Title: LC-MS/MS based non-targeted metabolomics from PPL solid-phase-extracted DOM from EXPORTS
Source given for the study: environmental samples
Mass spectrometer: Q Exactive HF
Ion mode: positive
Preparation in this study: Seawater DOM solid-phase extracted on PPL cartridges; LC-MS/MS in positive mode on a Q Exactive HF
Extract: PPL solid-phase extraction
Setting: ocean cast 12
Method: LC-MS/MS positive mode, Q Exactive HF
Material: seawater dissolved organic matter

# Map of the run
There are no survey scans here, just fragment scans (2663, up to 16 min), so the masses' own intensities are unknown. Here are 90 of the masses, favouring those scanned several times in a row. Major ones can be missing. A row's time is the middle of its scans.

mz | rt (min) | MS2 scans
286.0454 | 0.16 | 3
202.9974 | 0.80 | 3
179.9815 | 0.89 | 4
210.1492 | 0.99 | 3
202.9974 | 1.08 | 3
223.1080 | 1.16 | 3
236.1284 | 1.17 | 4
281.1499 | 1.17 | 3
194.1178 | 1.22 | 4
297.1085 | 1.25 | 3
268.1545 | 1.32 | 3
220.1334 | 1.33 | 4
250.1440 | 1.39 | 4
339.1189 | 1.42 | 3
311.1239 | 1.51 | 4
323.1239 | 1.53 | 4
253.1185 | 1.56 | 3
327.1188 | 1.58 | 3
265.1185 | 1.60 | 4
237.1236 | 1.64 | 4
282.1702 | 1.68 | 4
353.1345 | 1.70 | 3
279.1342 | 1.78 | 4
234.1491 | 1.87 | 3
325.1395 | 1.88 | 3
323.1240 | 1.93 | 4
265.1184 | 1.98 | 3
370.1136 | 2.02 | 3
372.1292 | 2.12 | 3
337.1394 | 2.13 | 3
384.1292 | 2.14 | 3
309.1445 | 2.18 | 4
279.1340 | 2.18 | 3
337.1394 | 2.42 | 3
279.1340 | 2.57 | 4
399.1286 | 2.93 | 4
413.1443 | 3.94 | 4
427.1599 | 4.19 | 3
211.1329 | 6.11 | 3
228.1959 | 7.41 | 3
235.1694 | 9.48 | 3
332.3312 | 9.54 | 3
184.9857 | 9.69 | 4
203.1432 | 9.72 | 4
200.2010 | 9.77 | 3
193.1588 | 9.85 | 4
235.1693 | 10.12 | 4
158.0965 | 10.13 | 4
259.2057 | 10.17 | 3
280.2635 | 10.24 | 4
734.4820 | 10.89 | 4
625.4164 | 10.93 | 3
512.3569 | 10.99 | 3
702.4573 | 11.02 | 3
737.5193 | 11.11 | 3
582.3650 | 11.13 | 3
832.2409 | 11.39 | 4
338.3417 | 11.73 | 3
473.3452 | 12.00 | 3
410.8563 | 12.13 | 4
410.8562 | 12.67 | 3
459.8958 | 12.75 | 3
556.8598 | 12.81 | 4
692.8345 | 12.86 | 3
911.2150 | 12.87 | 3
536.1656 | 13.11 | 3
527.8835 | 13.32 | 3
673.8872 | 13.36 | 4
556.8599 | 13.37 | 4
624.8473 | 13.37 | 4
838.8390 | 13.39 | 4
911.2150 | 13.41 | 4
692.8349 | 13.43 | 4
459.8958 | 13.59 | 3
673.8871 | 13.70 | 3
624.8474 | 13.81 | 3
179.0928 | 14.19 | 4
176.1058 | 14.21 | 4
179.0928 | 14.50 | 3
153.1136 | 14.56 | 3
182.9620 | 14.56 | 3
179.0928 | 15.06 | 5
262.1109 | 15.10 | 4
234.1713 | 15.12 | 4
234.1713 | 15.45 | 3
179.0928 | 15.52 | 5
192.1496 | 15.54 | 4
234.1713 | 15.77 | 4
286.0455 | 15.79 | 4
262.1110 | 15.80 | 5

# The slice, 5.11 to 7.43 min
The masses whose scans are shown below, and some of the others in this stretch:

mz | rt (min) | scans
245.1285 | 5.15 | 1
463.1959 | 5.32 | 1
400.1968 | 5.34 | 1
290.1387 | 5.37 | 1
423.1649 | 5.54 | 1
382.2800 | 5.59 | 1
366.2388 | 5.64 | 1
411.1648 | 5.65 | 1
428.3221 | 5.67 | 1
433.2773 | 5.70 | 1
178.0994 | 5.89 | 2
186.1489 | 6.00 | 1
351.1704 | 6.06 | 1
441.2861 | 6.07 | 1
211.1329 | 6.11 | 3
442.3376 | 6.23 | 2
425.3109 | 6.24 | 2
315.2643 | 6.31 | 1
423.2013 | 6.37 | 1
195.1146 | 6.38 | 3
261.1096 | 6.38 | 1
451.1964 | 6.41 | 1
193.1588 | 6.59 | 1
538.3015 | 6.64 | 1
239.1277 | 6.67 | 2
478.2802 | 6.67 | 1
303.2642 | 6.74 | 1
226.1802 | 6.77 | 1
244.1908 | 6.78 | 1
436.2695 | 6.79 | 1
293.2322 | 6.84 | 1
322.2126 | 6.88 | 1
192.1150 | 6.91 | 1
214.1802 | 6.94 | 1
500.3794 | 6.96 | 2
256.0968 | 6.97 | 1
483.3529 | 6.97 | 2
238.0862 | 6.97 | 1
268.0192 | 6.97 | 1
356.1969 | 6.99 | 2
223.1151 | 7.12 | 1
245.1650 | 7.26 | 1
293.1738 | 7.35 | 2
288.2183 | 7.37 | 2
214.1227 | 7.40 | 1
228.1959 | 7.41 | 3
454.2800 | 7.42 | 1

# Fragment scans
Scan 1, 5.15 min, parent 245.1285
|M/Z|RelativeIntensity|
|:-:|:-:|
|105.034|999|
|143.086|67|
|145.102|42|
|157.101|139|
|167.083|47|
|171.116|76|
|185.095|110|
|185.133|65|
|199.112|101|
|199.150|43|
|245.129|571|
Ion C14H17N2O2+, likely [M+H]+ of C14H16N2O2; structure open. (p = 0.97).
Annotated peaks: 245.129: C14H17N2O2+ precursor | 171.116: C13H15+ loss of CH2N2O2 | 157.101: C12H13+ loss of C2H4N2O2 | 145.102: C11H13+ | 143.086: C11H11+ | 105.034: C7H5O+

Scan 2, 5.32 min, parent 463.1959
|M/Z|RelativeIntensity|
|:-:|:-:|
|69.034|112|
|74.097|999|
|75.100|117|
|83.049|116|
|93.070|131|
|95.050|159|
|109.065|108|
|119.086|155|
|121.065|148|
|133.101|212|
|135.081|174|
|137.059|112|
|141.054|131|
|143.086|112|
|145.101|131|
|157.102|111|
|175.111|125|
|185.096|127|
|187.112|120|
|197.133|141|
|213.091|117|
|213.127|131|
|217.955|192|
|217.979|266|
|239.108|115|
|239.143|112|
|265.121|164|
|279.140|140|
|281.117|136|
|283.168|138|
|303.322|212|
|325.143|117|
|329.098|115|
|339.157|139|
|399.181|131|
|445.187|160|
Tentative composition C24H31O9+. This scan alone may not settle the call.

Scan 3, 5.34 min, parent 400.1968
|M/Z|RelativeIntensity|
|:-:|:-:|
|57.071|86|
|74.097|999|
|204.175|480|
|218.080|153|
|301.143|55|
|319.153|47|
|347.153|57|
Tentative composition C19H30NO8+. (p = 0.76).
Annotated peaks: 204.175: C14H22N+ | 57.071: C4H9+

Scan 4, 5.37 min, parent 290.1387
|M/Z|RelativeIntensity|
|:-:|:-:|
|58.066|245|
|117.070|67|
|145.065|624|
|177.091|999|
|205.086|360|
The ion is C16H20NO4+. (p = 0.98).
Annotated peaks: 205.086: C12H13O3+ loss of C4H7NO | 177.091: C11H13O2+ | 145.065: C10H9O+ | 117.070: C9H9+ | 58.066: C3H8N+

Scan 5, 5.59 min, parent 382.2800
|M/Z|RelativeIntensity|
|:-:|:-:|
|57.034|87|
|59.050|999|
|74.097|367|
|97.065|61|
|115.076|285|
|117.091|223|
The ion is C18H40NO7+. (p = 0.97). Class: Organooxygen compounds.
Annotated peaks: 117.091: C6H13O2+ | 115.076: C6H11O2+ | 97.065: C6H9O+ | 59.050: C3H7O+ | 57.034: C3H5O+

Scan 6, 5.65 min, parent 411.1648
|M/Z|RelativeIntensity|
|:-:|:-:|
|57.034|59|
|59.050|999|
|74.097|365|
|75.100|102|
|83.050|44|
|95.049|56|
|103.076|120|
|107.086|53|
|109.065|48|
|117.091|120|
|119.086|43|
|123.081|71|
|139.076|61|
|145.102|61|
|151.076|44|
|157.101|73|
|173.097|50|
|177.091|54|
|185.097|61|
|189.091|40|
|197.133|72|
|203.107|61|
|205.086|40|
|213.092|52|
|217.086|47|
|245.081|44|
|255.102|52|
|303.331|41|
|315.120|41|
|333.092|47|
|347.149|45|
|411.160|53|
Ion C20H27O9+, likely [M+H]+ of C20H26O9; structure open. (p = 0.95).
Annotated peaks: 347.149: C19H23O6+ loss of CH2O2 + H2O | 245.081: C14H13O4+ | 217.086: C13H13O3+ | 213.092: C14H13O2+ | 205.086: C12H13O3+ | 203.107: C13H15O2+ | 197.133: C15H17+ | 189.091: C12H13O2+ | 185.097: C13H13O+ | 177.091: C11H13O2+ | 173.097: C12H13O+ | 157.101: C12H13+ | 151.076: C9H11O2+ | 145.102: C11H13+ | 139.076: C8H11O2+ | 123.081: C8H11O+ | 119.086: C9H11+ | 117.091: C6H13O2+ | 109.065: C7H9O+ | 107.086: C8H11+ | 103.076: C5H11O2+ | 95.049: C6H7O+ | 83.050: C5H7O+ | 59.050: C3H7O+ | 57.034: C3H5O+

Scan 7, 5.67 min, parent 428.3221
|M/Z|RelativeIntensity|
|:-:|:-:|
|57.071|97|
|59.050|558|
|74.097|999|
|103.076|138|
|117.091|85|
Tentative composition C20H46NO8+. (p = 0.75).
Annotated peaks: 117.091: C6H13O2+ | 103.076: C5H11O2+ | 59.050: C3H7O+ | 57.071: C4H9+

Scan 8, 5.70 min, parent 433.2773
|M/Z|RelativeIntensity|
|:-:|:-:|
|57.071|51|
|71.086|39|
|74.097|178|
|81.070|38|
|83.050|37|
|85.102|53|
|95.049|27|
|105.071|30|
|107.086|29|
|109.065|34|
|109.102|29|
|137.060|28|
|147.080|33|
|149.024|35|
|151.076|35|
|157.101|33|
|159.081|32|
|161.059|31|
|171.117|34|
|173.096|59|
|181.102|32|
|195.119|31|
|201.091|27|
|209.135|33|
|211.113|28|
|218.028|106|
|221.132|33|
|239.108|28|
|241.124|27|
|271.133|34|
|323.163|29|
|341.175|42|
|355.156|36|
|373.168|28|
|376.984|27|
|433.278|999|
Tentative composition C20H42NaO8+. This ion alone may not settle the call.

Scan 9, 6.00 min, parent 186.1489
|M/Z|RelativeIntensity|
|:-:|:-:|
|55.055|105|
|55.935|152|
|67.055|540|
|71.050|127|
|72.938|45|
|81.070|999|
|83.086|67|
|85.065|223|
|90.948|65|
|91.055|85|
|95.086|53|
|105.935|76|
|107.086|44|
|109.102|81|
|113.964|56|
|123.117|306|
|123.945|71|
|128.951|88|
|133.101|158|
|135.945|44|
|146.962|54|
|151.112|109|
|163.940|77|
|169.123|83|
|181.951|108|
The ion is C10H20NO2+. (p = 1.00).
Annotated peaks: 169.123: C10H17O2+ loss of NH3 | 151.112: C10H15O+ loss of H2O + NH3 | 133.101: C10H13+ loss of 2 H2O + NH3 | 123.117: C9H15+ loss of CH5NO2 | 109.102: C8H13+ loss of C2H7NO2 | 107.086: C8H11+ | 95.086: C7H11+ loss of C3H9NO2 | 91.055: C7H7+ | 85.065: C5H9O+ | 83.086: C6H11+ | 81.070: C6H9+ | 71.050: C4H7O+ | 67.055: C5H7+ | 55.055: C4H7+

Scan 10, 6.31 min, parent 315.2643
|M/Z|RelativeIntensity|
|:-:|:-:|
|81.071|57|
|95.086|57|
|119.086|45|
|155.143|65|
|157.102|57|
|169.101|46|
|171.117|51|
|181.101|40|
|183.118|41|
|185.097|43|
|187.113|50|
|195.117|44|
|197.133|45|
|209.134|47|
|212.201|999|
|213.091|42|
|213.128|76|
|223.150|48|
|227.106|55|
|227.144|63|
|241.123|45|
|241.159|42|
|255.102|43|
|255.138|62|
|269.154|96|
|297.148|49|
Ion C17H35N2O3+, likely [M+H]+ of C17H34N2O3; structure open. (p = 0.91). Class: Carboxylic acids and derivatives.
Annotated peaks: 212.201: C13H26NO+ | 171.117: C13H15+ | 169.101: C13H13+ | 157.102: C12H13+ | 155.143: C10H19O+ | 119.086: C9H11+ | 95.086: C7H11+ | 81.071: C6H9+
Ranked candidates: 2-[3-(decanoylamino)propyl-dimethylazaniumyl]acetate, CCCCCCCCCC(=O)NCCC[N+](C)(C)CC(=O)[O-] as [M+H]+ (0.19) | carboxymethyl-[3-(decanoylamino)propyl]-dimethylazanium, CCCCCCCCCC(=O)NCCC[N+](C)(C)CC(=O)O as [M]+ (0.08) | not listed (0.73)

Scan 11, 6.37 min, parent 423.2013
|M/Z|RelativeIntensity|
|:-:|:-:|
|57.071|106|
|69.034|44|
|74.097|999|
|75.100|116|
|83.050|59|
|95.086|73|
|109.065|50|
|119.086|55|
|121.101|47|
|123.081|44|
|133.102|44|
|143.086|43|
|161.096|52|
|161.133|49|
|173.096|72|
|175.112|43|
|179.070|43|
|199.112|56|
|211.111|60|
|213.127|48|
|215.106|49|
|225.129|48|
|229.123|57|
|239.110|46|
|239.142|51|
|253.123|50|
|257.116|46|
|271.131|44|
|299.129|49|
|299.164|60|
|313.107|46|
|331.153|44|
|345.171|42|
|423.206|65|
Tentative composition C22H31O8+. This ion alone may not settle the call. Some main peaks are unassigned, so the spectrum may be mixed.

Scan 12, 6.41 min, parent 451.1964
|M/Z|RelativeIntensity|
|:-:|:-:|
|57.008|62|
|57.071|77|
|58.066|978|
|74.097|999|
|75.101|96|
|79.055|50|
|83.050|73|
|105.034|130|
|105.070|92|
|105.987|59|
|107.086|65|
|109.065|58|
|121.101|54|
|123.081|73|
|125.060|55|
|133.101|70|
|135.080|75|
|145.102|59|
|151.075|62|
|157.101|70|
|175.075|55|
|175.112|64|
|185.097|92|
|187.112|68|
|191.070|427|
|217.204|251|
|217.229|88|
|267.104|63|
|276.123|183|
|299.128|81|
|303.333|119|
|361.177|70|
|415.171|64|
Tentative composition C23H31O9+. The call may need more than this one scan. Some main peaks are unassigned, so the spectrum may be mixed.

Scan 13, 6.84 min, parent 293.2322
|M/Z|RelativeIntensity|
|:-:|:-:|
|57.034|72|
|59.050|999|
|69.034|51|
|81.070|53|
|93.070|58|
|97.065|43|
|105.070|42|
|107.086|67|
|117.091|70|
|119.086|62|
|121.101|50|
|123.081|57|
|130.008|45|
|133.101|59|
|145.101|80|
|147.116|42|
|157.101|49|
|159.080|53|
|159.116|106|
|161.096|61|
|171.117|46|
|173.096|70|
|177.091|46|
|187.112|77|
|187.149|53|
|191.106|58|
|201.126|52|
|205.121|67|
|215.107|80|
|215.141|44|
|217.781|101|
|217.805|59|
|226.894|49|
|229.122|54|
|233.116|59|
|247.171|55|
By mass alone: 117.091 C6H13O2+, 93.070 C7H9+, 81.070 C6H9+, 69.034 C4H5O+, 57.034 C3H5O+. No formula scored well. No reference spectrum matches.

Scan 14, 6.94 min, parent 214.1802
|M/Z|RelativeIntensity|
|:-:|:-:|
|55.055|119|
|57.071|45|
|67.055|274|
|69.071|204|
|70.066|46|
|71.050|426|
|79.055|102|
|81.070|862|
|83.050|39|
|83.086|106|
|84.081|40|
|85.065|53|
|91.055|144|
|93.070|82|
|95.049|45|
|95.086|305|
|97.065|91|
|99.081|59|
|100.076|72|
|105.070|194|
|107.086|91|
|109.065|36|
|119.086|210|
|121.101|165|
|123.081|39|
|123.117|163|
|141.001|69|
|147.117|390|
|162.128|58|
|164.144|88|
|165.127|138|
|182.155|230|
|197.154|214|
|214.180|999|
The ion is C12H24NO2+. (p = 1.00).
Annotated peaks: 214.180: C12H24NO2+ precursor | 197.154: C12H21O2+ loss of NH3 | 182.155: C11H20NO+ loss of CH4O | 165.127: C11H17O+ | 164.144: C11H18N+ | 162.128: C11H16N+ | 147.117: C11H15+ | 123.117: C9H15+ loss of C3H9NO2 | 121.101: C9H13+ | 119.086: C9H11+ | 109.065: C7H9O+ | 107.086: C8H11+ | 105.070: C8H9+ | 100.076: C5H10NO+ | 99.081: C6H11O+ | 97.065: C6H9O+ | 95.086: C7H11+ | 95.049: C6H7O+ | 93.070: C7H9+ | 91.055: C7H7+ | 85.065: C5H9O+ | 84.081: C5H10N+ | 83.086: C6H11+ | 83.050: C5H7O+ | 81.070: C6H9+ | 79.055: C6H7+ | 71.050: C4H7O+ | 70.066: C4H8N+ | 69.071: C5H9+ | 67.055: C5H7+ | 57.071: C4H9+ | 55.055: C4H7+

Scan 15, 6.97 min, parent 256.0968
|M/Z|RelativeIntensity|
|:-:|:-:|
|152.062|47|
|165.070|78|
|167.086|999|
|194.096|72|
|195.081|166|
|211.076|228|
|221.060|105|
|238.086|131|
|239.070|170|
The ion is C15H14NO3+. (p = 1.00).
Annotated peaks: 239.070: C15H11O3+ loss of NH3 | 238.086: C15H12NO2+ loss of H2O | 221.060: C15H9O2+ loss of H2O + NH3 | 211.076: C14H11O2+ loss of CH3NO | 195.081: C14H11O+ loss of CH3NO2 | 194.096: C14H12N+ loss of CH2O3 | 167.086: C13H11+ loss of C2H3NO3 | 165.070: C13H9+ loss of C2H5NO3

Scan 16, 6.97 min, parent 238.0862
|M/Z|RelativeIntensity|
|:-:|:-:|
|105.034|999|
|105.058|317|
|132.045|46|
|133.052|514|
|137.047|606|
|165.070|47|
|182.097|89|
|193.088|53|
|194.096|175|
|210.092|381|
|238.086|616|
The ion is C15H12NO2+. (p = 1.00).
Annotated peaks: 238.086: C15H12NO2+ precursor | 210.092: C14H12NO+ loss of CO | 194.096: C14H12N+ loss of CO2 | 182.097: C13H12N+ loss of C2O2 | 165.070: C13H9+ loss of C2H3NO2 | 137.047: C7H7NO2+• | 133.052: C8H7NO+• | 132.045: C8H6NO+ | 105.058: C7H7N+• | 105.034: C7H5O+

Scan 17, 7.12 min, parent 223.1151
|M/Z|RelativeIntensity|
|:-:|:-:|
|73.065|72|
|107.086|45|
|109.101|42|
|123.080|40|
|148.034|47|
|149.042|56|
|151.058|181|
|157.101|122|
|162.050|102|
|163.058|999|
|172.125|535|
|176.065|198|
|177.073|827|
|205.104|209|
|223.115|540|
Ion C13H19OS+, likely [M+H]+ of C13H18OS; structure open. (p = 0.91).
Annotated peaks: 223.115: C13H19OS+ precursor | 205.104: C13H17S+ loss of H2O | 177.073: C11H13S+ loss of C2H6O | 176.065: C11H12S+• | 172.125: C13H16+• | 163.058: C10H11S+ loss of C3H8O | 162.050: C10H10S+• | 157.101: C12H13+ | 151.058: C9H11S+ loss of C4H8O | 149.042: C9H9S+ loss of C4H10O | 123.080: C8H11O+ | 109.101: C8H13+ | 107.086: C8H11+ | 73.065: C4H9O+

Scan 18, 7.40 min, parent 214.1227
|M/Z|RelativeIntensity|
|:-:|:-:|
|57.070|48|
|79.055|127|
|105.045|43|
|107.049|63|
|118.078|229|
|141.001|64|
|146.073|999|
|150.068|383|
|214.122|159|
The ion is C14H16NO+. (p = 0.93).
Annotated peaks: 214.122: C14H16NO+ precursor | 146.073: C10H10O+• | 118.078: C9H10+• | 107.049: C7H7O+ | 79.055: C6H7+ | 57.070: C4H9+

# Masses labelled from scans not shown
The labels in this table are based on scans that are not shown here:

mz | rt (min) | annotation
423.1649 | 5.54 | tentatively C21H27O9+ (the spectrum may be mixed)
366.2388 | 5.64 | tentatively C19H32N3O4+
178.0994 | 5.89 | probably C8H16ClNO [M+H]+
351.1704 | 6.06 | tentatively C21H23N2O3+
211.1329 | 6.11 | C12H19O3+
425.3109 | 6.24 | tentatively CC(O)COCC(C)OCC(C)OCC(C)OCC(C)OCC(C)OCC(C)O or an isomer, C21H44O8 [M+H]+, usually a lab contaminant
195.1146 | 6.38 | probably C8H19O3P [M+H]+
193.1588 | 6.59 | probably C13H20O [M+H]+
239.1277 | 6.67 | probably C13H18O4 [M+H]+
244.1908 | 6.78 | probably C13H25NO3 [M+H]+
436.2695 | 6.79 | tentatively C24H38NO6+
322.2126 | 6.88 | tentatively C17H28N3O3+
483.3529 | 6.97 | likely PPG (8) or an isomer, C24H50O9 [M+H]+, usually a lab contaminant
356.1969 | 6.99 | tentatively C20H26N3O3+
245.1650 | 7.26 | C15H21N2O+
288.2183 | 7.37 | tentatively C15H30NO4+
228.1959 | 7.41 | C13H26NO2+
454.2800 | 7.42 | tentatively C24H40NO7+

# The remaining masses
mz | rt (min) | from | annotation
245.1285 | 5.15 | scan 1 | probably C14H16N2O2 [M+H]+
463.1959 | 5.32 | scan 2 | tentatively C24H31O9+
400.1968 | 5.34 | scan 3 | tentatively C19H30NO8+
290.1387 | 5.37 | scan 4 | C16H20NO4+
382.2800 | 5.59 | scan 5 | C18H40NO7+
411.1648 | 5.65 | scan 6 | probably C20H26O9 [M+H]+
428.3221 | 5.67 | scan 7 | tentatively C20H46NO8+
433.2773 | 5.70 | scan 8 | tentatively C20H42NaO8+
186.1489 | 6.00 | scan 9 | C10H20NO2+
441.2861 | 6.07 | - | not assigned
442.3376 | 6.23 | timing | probably [M+NH4]+ of the molecule that gives 425.3109 (tentatively CC(O)COCC(C)OCC(C)OCC(C)OCC(C)OCC(C)OCC(C)O or an isomer), usually a lab contaminant
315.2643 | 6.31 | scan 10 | probably C17H34N2O3 [M+H]+
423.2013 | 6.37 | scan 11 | tentatively C22H31O8+ (the spectrum may be mixed)
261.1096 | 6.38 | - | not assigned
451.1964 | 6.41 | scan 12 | tentatively C23H31O9+ (the spectrum may be mixed)
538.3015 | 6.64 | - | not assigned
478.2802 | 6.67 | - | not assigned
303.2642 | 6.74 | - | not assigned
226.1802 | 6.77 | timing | probably [M+H-H2O]+ of the molecule that gives 244.1908 (C13H25NO3)
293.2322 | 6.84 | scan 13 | not assigned
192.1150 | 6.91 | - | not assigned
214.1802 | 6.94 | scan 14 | C12H24NO2+
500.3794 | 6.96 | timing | probably [M+NH4]+ of the molecule that gives 483.3529 (likely PPG (8) or an isomer), usually a lab contaminant
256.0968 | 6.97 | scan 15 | C15H14NO3+
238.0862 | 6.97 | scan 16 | C15H12NO2+
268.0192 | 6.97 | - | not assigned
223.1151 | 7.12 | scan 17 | probably C13H18OS [M+H]+
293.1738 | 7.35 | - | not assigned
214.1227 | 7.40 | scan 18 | C14H16NO+

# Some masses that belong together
- At 6.24 min, 2 masses probably come from one molecule, tentatively CC(O)COCC(C)OCC(C)OCC(C)OCC(C)OCC(C)OCC(C)O or an isomer (C21H44O8), usually a lab contaminant: 425.3109 [M+H]+ and 442.3376 [M+NH4]+.
- At 6.78 min, 2 masses probably come from one molecule, C13H25NO3: 244.1908 [M+H]+ and 226.1802 [M+H-H2O]+.
- At 6.97 min, 2 masses probably come from one molecule, likely PPG (8) or an isomer (C24H50O9), usually a lab contaminant: 483.3529 [M+H]+ and 500.3794 [M+NH4]+.